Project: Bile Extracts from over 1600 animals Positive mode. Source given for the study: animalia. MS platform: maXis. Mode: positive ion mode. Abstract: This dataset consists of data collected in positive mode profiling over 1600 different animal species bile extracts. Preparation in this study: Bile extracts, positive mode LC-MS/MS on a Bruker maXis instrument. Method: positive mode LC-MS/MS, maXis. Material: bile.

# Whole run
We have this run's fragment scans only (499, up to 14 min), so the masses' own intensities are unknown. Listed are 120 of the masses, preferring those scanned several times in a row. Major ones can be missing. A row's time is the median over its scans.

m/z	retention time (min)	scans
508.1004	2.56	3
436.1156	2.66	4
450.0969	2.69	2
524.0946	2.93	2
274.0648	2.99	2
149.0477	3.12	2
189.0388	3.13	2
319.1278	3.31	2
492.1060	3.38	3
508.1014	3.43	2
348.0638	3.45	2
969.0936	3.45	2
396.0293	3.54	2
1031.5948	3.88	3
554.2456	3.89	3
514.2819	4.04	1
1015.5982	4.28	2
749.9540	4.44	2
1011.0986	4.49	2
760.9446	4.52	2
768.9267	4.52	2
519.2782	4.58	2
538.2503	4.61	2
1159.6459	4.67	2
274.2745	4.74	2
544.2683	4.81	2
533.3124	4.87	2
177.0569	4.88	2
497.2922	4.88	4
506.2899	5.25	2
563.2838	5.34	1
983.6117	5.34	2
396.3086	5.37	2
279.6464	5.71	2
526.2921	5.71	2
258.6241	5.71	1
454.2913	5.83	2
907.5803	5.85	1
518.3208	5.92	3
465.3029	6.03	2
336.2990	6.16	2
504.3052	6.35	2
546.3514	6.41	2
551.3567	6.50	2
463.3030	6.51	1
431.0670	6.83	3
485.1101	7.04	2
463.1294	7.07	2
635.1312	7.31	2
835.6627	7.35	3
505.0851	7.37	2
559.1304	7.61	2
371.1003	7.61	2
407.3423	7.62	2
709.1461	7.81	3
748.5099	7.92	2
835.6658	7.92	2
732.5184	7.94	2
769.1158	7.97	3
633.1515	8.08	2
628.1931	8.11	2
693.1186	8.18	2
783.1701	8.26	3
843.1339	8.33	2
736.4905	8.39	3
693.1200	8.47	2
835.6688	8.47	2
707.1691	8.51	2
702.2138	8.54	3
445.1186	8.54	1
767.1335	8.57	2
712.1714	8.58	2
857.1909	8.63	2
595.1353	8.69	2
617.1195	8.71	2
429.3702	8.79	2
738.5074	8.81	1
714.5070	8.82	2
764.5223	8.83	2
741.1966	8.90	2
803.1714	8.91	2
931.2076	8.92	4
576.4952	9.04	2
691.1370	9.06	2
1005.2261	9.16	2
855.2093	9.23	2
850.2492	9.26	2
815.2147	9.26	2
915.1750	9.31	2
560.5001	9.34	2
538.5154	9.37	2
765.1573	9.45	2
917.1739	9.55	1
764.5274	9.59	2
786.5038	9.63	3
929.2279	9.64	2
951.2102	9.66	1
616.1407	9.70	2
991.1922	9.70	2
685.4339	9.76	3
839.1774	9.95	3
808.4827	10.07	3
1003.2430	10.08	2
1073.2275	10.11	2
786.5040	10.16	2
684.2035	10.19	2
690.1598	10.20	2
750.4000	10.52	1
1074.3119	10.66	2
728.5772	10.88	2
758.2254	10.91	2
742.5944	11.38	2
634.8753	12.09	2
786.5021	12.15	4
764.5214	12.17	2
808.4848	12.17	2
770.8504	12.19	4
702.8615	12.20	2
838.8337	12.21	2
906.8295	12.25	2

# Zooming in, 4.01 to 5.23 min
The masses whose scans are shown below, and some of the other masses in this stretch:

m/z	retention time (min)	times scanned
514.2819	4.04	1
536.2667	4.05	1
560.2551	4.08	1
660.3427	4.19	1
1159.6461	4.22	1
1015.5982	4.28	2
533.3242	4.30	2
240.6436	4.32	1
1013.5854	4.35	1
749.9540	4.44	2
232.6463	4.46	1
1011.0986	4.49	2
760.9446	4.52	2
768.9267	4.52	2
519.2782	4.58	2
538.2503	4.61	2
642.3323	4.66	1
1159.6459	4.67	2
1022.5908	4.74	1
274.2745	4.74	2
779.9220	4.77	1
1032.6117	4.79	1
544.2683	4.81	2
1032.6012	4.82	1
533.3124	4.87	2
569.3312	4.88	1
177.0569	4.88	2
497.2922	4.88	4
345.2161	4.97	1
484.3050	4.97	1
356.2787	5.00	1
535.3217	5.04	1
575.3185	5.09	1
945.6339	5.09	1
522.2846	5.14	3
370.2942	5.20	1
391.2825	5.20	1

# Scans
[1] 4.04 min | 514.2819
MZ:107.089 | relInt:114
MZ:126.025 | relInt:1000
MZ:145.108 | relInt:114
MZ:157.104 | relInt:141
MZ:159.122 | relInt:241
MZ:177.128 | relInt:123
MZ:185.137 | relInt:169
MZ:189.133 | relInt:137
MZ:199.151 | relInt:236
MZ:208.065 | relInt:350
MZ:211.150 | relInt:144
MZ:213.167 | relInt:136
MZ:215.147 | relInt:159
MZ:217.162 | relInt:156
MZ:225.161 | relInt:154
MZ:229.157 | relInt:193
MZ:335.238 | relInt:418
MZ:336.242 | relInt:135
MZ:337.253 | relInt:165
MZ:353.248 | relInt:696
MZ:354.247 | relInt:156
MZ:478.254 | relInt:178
Ion formula C26H44NO7S+; adduct and structure open. (p = 0.99). Likely class: Steroids and steroid derivatives.
Ranked candidates for C26H43NO7S [M+H]+: 7-oxo-taurodeoxycholate, CC(CCC(=O)NCCS(=O)(=O)O)C1CCC2C3C(=O)CC4CC(O)CCC4(C)C3CC(O)C12C: 4%; CC(CCC(=O)NCCS(=O)(=O)O)C1CCC2(O)C3C(=O)CC4CC(O)CCC4(C)C3CCC12C (in silico): 3%; CC(CCC(=O)NCCS(=O)(=O)O)C1CCC2C3C(O)C(O)C4CC(=O)CCC4(C)C3CCC12C (in silico): 3%; none of these: 90%
Fragment ions: m/z 157.104 C9H17S+; m/z 199.151 C12H23S+; m/z 208.065 C7H14NO4S+; m/z 213.167 C13H25S+; m/z 217.162 C12H25OS+; m/z 229.157 C16H21O+; m/z 353.248 C24H33O2+

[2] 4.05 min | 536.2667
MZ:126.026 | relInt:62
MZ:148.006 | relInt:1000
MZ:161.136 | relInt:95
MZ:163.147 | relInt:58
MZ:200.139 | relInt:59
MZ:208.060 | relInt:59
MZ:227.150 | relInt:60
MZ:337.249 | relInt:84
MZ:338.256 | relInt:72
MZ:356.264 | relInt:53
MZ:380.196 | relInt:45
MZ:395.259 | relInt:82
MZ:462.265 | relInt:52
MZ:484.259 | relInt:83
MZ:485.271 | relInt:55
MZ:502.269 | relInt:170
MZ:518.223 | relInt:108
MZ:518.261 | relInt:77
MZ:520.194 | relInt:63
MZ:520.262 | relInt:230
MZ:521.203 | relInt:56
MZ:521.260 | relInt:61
Best ion formula, uncertain: C26H43NNaO7S+. (p = 0.54).
Fragment ions: m/z 148.006 C4H6NO3S+; m/z 161.136 C9H21S+; m/z 163.147 C12H19+; m/z 208.060 C10H10NO4+; m/z 337.249 C22H34NaO+ (loss of C4H9NO6S); m/z 462.265 C24H41NNaO4S+ (loss of C2H2O3)

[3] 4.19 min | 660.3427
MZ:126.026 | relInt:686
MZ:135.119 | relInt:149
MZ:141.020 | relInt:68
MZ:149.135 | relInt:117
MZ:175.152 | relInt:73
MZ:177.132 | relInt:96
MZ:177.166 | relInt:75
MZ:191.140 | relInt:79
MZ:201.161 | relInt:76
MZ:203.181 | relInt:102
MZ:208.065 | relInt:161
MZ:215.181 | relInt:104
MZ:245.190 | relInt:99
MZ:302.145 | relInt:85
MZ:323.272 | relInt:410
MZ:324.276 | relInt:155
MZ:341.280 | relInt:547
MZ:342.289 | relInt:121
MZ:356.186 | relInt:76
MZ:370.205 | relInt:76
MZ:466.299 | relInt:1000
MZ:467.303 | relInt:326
Tentatively Taurolithocholic acid 3-glucuronide, CC(CCC(=O)NCCS(=O)(=O)O)C1CCC2C3CCC4CC(OC5OC(C(=O)O)C(O)C(O)C5O)CCC4(C)C3CCC12C or a related isomer (C32H53NO11S, [M+H]+).

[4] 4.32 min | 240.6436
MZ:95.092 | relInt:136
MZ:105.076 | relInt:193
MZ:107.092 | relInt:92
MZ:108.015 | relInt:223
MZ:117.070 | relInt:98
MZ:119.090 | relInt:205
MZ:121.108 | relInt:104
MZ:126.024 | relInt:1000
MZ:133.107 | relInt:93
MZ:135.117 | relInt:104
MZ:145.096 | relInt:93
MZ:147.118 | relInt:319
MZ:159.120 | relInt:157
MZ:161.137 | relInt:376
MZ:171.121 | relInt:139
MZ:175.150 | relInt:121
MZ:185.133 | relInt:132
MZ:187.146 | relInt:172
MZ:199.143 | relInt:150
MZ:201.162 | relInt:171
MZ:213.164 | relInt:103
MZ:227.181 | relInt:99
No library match. Formula: undetermined.

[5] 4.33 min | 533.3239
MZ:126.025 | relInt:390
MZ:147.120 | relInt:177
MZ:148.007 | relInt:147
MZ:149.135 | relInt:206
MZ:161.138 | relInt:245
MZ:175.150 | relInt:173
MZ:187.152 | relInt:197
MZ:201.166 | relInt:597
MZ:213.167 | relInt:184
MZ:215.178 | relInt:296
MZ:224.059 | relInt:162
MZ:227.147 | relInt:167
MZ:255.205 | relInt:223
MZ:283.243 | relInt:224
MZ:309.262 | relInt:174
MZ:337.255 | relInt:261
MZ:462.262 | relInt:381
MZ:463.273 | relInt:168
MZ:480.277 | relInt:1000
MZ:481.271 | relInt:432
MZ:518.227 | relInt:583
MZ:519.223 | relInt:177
Tentatively CC(CC(O)C(=O)NCCS(=O)(=O)O)C1CCC2C3C(O)CC4CC(O)CCC4(C)C3CCC12C (C26H45NO7S, [M+NH4]+). (p = 0.56).
Ranked candidates for C26H45NO7S [M+NH4]+: CC(CC(O)C(=O)NCCS(=O)(=O)O)C1CCC2C3C(O)CC4CC(O)CCC4(C)C3CCC12C: 56%; CC(O)(CCC(=O)NCCS(=O)(=O)O)C1CCC2C3C(O)CC4CC(O)CCC4(C)C3CCC21C (in silico): 3%; none of these: 41%
Fragment ions: m/z 126.025 C5H6N2S+•; m/z 147.120 C8H19S+; m/z 148.007 C4H6NO3S+; m/z 187.152 C11H23S+; m/z 201.166 C12H25S+; m/z 213.167 C13H25S+; m/z 224.059 C7H14NO5S+; m/z 227.147 C13H23OS+; m/z 309.262 C20H37S+; m/z 337.255 C21H37OS+ (loss of C5H12N2O6); m/z 463.273 C23H43O7S+ (loss of C3H6N2); m/z 480.277 C26H42NO5S+ (loss of 2 H2O + NH3); m/z 481.271 C25H41N2O5S+

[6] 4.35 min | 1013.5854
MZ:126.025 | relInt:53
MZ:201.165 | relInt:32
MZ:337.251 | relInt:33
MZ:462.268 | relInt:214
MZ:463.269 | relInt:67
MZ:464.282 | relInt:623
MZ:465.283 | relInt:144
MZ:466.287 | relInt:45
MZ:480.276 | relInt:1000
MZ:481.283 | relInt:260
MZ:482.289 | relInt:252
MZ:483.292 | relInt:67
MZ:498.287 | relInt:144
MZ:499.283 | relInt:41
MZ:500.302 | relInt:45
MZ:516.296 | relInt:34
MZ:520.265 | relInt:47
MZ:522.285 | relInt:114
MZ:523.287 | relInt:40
Best ion formula, uncertain: C52H89N2O13S2+. Another ion of the same compound would help confirm this. (p = 0.65)

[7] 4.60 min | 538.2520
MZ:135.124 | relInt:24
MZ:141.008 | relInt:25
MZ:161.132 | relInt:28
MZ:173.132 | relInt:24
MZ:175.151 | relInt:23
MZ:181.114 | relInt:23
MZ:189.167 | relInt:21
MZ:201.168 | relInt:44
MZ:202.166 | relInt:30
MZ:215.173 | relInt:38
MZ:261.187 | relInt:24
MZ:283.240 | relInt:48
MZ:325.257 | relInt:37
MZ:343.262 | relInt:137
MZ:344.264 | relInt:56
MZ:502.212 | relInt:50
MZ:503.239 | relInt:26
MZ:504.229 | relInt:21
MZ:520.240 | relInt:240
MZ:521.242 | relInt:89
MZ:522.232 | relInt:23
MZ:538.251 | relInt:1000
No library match. Formula: undetermined. Neutral losses: H2O to 520.240. Low-mass fragments fit 173.132 C13H17+, 161.132 C12H17+.

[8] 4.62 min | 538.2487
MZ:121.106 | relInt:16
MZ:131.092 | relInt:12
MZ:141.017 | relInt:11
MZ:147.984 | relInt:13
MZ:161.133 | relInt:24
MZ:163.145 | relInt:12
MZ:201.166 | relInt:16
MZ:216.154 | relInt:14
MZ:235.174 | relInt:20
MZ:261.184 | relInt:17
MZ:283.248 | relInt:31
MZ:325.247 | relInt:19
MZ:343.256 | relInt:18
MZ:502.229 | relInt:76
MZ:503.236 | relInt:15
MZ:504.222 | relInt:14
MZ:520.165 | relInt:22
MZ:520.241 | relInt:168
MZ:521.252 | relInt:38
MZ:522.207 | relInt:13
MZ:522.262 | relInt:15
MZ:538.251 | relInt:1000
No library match. Formula: undetermined. Neutral losses: 2 H2O to 502.229. Low-mass fragments fit 161.133 C12H17+.

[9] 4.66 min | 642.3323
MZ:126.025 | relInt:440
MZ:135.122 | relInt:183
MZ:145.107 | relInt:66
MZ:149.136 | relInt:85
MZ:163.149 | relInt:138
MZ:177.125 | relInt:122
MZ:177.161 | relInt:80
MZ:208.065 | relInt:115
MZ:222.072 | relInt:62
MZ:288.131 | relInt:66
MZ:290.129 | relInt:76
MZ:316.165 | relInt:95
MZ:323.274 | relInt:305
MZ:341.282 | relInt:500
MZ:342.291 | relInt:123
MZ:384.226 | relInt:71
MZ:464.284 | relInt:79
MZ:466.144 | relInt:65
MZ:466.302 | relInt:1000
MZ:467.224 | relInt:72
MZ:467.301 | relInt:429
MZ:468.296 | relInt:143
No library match. Formula: undetermined. Neutral losses: C6H8O6 to 466.302. Low-mass fragments fit 163.149 C12H19+.

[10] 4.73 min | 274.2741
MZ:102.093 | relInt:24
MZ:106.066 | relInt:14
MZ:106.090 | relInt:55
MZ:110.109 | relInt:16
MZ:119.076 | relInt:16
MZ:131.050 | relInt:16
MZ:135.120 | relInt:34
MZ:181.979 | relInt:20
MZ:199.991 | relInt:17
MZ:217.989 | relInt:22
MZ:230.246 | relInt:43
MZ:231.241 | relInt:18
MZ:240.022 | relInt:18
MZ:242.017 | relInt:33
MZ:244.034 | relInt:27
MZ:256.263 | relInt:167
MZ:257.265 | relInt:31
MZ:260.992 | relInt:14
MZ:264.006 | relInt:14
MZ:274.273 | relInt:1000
Ion formula C16H36NO2+; adduct and structure open.

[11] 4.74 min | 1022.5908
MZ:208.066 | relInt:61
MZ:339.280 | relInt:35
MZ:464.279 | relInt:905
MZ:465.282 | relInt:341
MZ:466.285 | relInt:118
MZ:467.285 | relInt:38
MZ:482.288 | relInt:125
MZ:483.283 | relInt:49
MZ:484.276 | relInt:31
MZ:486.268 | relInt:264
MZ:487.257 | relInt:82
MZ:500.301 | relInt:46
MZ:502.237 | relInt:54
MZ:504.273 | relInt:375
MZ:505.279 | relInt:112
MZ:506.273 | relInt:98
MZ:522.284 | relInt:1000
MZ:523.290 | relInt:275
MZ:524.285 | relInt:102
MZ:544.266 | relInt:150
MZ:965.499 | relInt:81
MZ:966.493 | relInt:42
Best ion formula, uncertain: C52H90N2NaO12S2+. What was isolated is the M+1 isotope of that ion. (p = 0.75)

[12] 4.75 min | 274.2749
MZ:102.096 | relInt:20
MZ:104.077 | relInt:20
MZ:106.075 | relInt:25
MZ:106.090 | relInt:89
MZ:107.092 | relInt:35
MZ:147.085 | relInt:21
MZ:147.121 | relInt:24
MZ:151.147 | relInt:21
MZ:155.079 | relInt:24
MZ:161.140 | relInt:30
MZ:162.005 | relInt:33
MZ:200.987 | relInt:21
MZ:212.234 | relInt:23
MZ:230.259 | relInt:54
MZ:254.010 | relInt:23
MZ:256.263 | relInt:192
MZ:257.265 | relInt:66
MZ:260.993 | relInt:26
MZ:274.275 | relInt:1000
Ion formula C16H36NO2+; adduct and structure open. A better scan would help confirm this.

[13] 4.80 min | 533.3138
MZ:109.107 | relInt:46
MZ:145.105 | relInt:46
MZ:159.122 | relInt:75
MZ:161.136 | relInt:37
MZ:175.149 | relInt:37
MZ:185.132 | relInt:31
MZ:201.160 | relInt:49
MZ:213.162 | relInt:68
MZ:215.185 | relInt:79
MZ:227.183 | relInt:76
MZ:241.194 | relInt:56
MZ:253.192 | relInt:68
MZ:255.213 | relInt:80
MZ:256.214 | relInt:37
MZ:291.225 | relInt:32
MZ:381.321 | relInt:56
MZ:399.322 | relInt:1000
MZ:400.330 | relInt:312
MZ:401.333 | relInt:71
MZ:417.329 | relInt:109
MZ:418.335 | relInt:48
Ion formula C27H49O8S+; adduct and structure open. Some main peaks are unassigned, so the spectrum may be mixed.

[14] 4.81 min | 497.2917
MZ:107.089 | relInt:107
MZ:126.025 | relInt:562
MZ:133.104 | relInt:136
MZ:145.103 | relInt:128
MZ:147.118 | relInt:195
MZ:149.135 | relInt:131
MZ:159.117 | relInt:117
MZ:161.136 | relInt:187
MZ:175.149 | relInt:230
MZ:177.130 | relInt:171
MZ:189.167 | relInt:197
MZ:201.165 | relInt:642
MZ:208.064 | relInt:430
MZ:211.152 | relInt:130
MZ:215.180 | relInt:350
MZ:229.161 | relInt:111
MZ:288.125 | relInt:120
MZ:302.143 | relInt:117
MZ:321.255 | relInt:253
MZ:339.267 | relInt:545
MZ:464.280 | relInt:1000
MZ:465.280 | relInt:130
Ion formula C27H45O6S+; adduct and structure open. A better scan would help confirm this.

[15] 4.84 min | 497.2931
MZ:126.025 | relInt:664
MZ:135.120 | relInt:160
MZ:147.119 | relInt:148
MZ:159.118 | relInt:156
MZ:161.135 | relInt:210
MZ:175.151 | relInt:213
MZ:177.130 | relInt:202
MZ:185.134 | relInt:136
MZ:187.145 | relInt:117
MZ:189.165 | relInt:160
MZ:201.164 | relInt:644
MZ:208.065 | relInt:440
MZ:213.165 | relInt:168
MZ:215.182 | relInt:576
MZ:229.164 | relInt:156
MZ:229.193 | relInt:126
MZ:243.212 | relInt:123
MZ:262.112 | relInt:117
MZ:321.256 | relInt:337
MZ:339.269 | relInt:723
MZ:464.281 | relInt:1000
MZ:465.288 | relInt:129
Ion formula C27H45O6S+; adduct and structure open. A better scan would help confirm this.

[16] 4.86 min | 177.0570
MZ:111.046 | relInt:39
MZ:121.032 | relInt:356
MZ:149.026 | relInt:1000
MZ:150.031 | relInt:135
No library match. Formula candidates: C7H13O3S+ 0.47. Neutral losses: C2H4 to 149.026.

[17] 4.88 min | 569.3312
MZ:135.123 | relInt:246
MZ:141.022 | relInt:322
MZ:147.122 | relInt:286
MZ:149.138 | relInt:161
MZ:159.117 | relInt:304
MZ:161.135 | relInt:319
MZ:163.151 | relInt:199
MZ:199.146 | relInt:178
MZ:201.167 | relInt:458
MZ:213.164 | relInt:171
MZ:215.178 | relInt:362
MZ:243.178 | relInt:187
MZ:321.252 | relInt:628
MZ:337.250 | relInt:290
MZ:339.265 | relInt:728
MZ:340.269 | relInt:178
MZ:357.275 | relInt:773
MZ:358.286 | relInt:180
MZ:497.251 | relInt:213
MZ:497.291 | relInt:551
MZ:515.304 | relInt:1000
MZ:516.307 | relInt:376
Ion formula C30H49O10+; adduct and structure open. Some main peaks are unassigned, so the spectrum may be mixed.

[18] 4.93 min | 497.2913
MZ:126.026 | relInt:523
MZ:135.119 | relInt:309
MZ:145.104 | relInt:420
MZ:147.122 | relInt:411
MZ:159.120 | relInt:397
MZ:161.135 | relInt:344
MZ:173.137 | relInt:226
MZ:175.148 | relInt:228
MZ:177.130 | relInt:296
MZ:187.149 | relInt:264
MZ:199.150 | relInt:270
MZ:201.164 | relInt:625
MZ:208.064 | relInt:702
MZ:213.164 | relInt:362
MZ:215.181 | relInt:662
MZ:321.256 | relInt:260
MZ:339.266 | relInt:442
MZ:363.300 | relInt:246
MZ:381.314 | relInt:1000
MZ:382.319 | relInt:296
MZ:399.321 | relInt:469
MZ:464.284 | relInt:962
Ion formula C27H45O6S+; adduct and structure open. A better scan would help confirm this.

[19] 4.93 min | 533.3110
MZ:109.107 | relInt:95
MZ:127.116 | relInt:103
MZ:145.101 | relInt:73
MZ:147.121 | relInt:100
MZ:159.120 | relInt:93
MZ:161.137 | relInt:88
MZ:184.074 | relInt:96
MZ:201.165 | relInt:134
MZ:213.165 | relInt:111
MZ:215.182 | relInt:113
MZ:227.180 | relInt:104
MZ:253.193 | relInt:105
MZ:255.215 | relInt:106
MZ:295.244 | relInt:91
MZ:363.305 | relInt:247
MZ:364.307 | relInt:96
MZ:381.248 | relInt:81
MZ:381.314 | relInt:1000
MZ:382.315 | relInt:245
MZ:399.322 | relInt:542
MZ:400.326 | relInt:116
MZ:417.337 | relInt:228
Best ion formula, uncertain: C27H49O8S+. A better scan would help confirm this. Some main peaks are unassigned, so the spectrum may be mixed.

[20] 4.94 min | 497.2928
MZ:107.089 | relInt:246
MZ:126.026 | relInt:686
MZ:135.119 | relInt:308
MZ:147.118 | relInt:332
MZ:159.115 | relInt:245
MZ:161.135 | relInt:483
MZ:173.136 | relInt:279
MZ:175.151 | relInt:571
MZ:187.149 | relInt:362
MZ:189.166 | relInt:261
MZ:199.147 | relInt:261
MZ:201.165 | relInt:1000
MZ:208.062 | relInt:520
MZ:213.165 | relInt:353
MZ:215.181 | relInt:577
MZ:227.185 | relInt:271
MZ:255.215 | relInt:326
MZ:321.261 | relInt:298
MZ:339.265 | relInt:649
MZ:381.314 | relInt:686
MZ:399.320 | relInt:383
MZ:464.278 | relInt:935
Ion formula C27H45O6S+; adduct and structure open. A better scan would help confirm this.

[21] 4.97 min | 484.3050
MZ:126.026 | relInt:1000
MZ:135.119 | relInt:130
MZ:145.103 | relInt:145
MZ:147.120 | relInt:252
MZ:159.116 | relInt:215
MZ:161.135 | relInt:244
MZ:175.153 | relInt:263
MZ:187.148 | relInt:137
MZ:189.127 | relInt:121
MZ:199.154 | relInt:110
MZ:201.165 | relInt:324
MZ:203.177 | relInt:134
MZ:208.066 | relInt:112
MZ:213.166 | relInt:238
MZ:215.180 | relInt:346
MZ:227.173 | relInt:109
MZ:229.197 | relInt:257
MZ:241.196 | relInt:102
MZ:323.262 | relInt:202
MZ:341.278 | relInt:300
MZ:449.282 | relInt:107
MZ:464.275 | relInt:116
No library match. Formula: undetermined. Low-mass fragments fit 159.116 C12H15+.

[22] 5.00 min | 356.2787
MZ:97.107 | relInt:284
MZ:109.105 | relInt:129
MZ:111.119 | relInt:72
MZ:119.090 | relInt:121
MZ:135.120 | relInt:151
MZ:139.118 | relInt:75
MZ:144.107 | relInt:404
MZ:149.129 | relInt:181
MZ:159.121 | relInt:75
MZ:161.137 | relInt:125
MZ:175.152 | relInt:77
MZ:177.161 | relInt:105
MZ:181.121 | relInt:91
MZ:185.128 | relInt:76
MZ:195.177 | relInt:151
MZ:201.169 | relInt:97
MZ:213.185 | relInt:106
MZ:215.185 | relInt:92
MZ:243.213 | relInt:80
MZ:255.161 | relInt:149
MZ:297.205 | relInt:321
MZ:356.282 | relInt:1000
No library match. Formula: undetermined. Neutral losses: C3H9N to 297.205.

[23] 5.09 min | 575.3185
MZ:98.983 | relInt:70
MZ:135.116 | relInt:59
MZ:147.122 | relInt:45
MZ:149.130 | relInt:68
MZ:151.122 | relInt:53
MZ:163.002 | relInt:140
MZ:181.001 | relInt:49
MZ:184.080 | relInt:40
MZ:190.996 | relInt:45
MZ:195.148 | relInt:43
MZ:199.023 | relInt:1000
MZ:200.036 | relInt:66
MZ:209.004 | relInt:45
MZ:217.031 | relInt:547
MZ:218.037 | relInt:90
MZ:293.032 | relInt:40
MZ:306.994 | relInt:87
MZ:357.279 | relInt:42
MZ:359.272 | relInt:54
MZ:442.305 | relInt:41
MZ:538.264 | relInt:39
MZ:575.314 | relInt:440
Likely formula C30H48O9 ([M+Na]+, ion C30H48NaO9+). (p = 0.71).
Ranked candidates for C30H48O9 [M+Na]+: lithocholoyl-3-O-(beta-glucuronate), CC(CCC(=O)O)C1CCC2C3CCC4CC(OC5OC(C(=O)O)C(O)C(O)C5O)CCC4(C)C3CCC12C: 7%; lithocholoyl-24-O-(beta-glucuronate), CC(CCC(=O)OC1OC(C(=O)O)C(O)C(O)C1O)C1CCC2C3CCC4CC(O)CCC4(C)C3CCC12C: 3%; none of these: 90%
Fragment ions: m/z 199.023 C8H7O6+; m/z 209.004 C7H6NaO6+; m/z 217.031 C6H10NaO7+; m/z 357.279 C24H37O2+; m/z 575.314 precursor

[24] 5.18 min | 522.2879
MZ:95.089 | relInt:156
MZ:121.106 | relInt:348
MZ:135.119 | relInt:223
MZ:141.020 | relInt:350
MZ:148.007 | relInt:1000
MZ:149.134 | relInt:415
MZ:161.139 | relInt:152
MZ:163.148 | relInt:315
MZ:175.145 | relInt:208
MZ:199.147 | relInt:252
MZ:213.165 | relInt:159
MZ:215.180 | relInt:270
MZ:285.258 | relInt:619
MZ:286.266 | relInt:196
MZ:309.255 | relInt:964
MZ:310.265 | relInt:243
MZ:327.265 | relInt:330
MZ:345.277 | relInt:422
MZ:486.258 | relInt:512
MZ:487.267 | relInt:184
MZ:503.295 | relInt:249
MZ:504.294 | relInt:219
Best ion formula, uncertain: C26H45NNaO6S+. A better scan would help confirm this.

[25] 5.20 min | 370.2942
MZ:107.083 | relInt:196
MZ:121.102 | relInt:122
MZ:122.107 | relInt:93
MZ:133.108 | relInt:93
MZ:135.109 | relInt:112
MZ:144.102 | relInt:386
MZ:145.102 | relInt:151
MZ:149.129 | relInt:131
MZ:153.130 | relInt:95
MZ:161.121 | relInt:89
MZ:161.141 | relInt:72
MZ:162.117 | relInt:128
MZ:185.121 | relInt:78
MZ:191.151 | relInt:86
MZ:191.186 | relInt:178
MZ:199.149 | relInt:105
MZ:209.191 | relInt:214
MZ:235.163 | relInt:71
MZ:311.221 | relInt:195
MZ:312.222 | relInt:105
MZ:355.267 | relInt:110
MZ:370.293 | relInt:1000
Best ion formula, uncertain: C21H40NO4+.

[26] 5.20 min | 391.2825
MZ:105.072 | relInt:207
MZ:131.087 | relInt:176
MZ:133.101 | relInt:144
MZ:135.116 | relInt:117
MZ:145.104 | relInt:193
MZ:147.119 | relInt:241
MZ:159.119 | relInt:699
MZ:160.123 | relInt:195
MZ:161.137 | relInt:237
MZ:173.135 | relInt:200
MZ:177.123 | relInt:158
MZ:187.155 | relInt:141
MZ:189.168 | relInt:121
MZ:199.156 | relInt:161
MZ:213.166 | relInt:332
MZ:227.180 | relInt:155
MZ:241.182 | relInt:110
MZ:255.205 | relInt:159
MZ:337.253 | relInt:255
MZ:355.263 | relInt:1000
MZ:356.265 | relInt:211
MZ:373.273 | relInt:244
Likely formula C24H38O4 ([M+H]+, ion C24H39O4+). Some main peaks are unassigned, so the spectrum may be mixed.

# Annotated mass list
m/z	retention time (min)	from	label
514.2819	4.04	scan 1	C26H44NO7S+
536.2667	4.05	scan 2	tentatively C26H43NNaO7S+
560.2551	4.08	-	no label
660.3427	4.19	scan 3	tentatively Taurolithocholic acid 3-glucuronide or an isomer, C32H53NO11S [M+H]+
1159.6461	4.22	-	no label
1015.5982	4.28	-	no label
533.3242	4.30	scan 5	tentatively CC(CC(O)C(=O)NCCS(=O)(=O)O)C1CCC2C3C(O)CC4CC(O)CCC4(C)C3CCC12C, C26H45NO7S [M+NH4]+
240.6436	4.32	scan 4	no label
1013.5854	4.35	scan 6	tentatively C52H89N2O13S2+
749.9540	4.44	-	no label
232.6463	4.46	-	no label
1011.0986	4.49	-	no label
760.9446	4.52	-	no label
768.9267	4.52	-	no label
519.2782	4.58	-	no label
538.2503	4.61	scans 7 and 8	no label
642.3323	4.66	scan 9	no label
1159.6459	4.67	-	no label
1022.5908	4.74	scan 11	perhaps an isotope peak of C52H90N2NaO12S2+
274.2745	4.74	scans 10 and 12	probably C16H36NO2+
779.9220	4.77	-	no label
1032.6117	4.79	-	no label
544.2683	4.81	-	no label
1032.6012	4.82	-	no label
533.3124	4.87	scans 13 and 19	probably C27H49O8S+ (the spectrum may be mixed)
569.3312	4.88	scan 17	probably C30H49O10+ (the spectrum may be mixed)
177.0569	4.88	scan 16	no label
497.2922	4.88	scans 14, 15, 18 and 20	probably C27H45O6S+
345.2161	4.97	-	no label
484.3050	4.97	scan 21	no label
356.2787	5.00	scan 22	no label
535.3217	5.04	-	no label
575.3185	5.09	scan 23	probably C30H48O9 [M+Na]+
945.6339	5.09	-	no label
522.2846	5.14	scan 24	tentatively C26H45NNaO6S+
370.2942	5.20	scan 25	tentatively C21H40NO4+
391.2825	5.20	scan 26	probably C24H38O4 [M+H]+ (the spectrum may be mixed)